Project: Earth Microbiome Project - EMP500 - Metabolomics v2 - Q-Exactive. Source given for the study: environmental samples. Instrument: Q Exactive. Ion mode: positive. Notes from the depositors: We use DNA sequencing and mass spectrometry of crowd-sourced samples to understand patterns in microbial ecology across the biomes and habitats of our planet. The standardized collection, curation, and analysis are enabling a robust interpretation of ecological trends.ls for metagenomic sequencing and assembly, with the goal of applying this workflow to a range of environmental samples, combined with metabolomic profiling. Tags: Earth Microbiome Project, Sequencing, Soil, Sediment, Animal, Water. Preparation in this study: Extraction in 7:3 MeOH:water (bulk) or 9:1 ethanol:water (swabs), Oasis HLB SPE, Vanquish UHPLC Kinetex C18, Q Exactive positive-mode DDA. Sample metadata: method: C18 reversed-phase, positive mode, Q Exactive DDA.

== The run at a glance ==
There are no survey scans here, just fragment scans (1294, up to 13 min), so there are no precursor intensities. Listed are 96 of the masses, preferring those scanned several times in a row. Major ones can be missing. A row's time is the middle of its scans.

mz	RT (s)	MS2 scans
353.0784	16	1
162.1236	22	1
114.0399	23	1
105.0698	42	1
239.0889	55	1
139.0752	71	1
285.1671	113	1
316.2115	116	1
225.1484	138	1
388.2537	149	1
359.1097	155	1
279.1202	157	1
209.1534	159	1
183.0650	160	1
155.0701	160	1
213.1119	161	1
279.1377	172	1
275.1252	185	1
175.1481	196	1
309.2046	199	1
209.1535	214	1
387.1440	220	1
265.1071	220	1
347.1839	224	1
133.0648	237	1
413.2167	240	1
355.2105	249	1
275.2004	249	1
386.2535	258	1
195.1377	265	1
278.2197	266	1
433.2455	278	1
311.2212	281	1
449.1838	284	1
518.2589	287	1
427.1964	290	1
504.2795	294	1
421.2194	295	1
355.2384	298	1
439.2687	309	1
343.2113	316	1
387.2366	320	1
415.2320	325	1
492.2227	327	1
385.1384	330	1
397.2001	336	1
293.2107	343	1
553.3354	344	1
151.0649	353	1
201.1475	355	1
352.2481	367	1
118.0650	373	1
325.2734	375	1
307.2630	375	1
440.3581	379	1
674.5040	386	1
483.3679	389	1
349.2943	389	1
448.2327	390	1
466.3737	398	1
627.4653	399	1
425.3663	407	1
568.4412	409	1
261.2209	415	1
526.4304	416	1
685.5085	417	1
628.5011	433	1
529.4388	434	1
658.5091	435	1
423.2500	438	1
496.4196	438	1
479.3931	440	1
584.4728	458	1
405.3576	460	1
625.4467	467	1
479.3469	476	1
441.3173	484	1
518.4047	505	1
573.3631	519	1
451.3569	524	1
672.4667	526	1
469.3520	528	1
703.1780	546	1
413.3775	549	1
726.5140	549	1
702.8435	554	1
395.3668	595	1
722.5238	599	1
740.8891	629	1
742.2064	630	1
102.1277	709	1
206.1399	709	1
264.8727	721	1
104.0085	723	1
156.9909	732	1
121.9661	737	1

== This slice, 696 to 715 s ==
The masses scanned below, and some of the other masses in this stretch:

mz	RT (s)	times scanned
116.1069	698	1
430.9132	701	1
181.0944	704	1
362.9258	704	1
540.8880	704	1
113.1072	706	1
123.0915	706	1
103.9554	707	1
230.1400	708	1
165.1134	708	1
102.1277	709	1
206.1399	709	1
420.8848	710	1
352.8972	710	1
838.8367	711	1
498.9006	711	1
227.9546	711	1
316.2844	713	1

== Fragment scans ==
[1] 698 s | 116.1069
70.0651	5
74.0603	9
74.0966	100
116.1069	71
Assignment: The ion is C6H14NO+.
Annotated peaks:
  m/z 116.1069 precursor
  m/z 74.0966 C4H12N+
  m/z 74.0603 C3H8NO+
  m/z 70.0651 C4H8N+

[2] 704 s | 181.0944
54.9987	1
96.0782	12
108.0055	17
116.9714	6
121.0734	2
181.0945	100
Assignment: Likely formula C7H14N2O2 ([M+Na]+, ion C7H14N2NaO2+).
Possible structures for C7H14N2O2 [M+Na]+ (probability):
  N-(diethylcarbamoyl)acetamide, CCN(CC)C(=O)NC(C)=O: 28%
  other: 72%
Annotated peaks:
  m/z 181.0945 precursor
  m/z 121.0734 C5H10N2Na+
  m/z 108.0055 C3H3NNaO2+
  m/z 96.0782 C4H11NNa+

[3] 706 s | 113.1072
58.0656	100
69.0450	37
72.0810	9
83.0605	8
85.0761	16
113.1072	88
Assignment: Likely formula C6H12N2 ([M+H]+, ion C6H13N2+). Likely class: Organonitrogen compounds.
Possible structures for C6H13N2 [M]+ (probability):
  cyanomethyl-ethyl-dimethylazanium, CC[N+](C)(C)CC#N: 15%
  other: 85%
Annotated peaks:
  m/z 113.1072 precursor
  m/z 85.0761 C4H9N2+
  m/z 83.0605 C4H7N2+
  m/z 72.0810 C4H10N+
  m/z 69.0450 C3H5N2+
  m/z 58.0656 C3H8N+

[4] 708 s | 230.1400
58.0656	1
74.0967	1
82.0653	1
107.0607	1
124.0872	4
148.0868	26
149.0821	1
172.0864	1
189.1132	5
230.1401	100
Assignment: The ion is C12H16N5+.
Annotated peaks:
  m/z 230.1401 precursor
  m/z 189.1132 C10H13N4+
  m/z 172.0864 C10H10N3+
  m/z 148.0868 C8H10N3+
  m/z 124.0872 C6H10N3+
  m/z 107.0607 C6H7N2+
  m/z 82.0653 C5H8N+
  m/z 74.0967 C4H12N+
  m/z 58.0656 C3H8N+

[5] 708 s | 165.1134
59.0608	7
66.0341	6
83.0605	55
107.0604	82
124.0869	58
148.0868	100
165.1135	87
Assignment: The ion is C8H13N4+.
Annotated peaks:
  m/z 165.1135 precursor
  m/z 148.0868 C8H10N3+
  m/z 124.0869 C6H10N3+
  m/z 107.0604 C6H7N2+
  m/z 83.0605 C4H7N2+
  m/z 66.0341 C4H4N+
  m/z 59.0608 C2H7N2+

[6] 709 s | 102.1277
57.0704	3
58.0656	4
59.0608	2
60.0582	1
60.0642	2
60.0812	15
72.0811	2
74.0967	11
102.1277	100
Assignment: The ion is C6H16N+. Likely class: Organonitrogen compounds.
Annotated peaks:
  m/z 102.1277 precursor
  m/z 74.0967 C4H12N+
  m/z 72.0811 C4H10N+
  m/z 60.0812 C3H10N+
  m/z 58.0656 C3H8N+
  m/z 57.0704 C4H9+

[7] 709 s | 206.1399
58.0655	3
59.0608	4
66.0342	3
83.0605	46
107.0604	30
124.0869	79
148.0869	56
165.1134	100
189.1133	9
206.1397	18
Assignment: The ion is C10H16N5+.
Annotated peaks:
  m/z 206.1397 precursor
  m/z 189.1133 C10H13N4+
  m/z 165.1134 C8H13N4+
  m/z 148.0869 C8H10N3+
  m/z 124.0869 C6H10N3+
  m/z 107.0604 C6H7N2+
  m/z 83.0605 C4H7N2+

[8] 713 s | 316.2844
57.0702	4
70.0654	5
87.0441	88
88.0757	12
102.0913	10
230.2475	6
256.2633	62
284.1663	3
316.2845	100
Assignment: Likely formula C18H37NO3 ([M+H]+, ion C18H38NO3+).
Possible structures for C18H37NO3 [M+H]+ (probability):
  2-[dodecyl(2-hydroxyethyl)amino]ethyl acetate, CCCCCCCCCCCCN(CCO)CCOC(C)=O: 57%
  other: 43%
Annotated peaks:
  m/z 316.2845 precursor
  m/z 256.2633 C16H34NO+
  m/z 230.2475 C14H32NO+
  m/z 102.0913 C5H12NO+
  m/z 88.0757 C4H10NO+
  m/z 87.0441 C4H7O2+
  m/z 70.0654 C4H8N+
  m/z 57.0702 C4H9+

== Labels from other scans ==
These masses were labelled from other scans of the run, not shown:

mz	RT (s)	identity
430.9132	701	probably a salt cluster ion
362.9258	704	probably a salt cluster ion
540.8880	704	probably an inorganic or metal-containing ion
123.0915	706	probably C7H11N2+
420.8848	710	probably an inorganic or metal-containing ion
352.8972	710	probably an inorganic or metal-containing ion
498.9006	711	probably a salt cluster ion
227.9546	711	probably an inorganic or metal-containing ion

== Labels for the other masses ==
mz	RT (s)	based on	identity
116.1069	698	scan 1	C6H14NO+
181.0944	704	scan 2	probably C7H14N2O2 [M+Na]+
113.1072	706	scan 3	probably C6H12N2 [M+H]+
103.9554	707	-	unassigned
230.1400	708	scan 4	C12H16N5+
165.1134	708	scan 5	C8H13N4+
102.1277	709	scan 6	C6H16N+
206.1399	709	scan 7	C10H16N5+
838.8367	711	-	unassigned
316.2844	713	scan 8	probably C18H37NO3 [M+H]+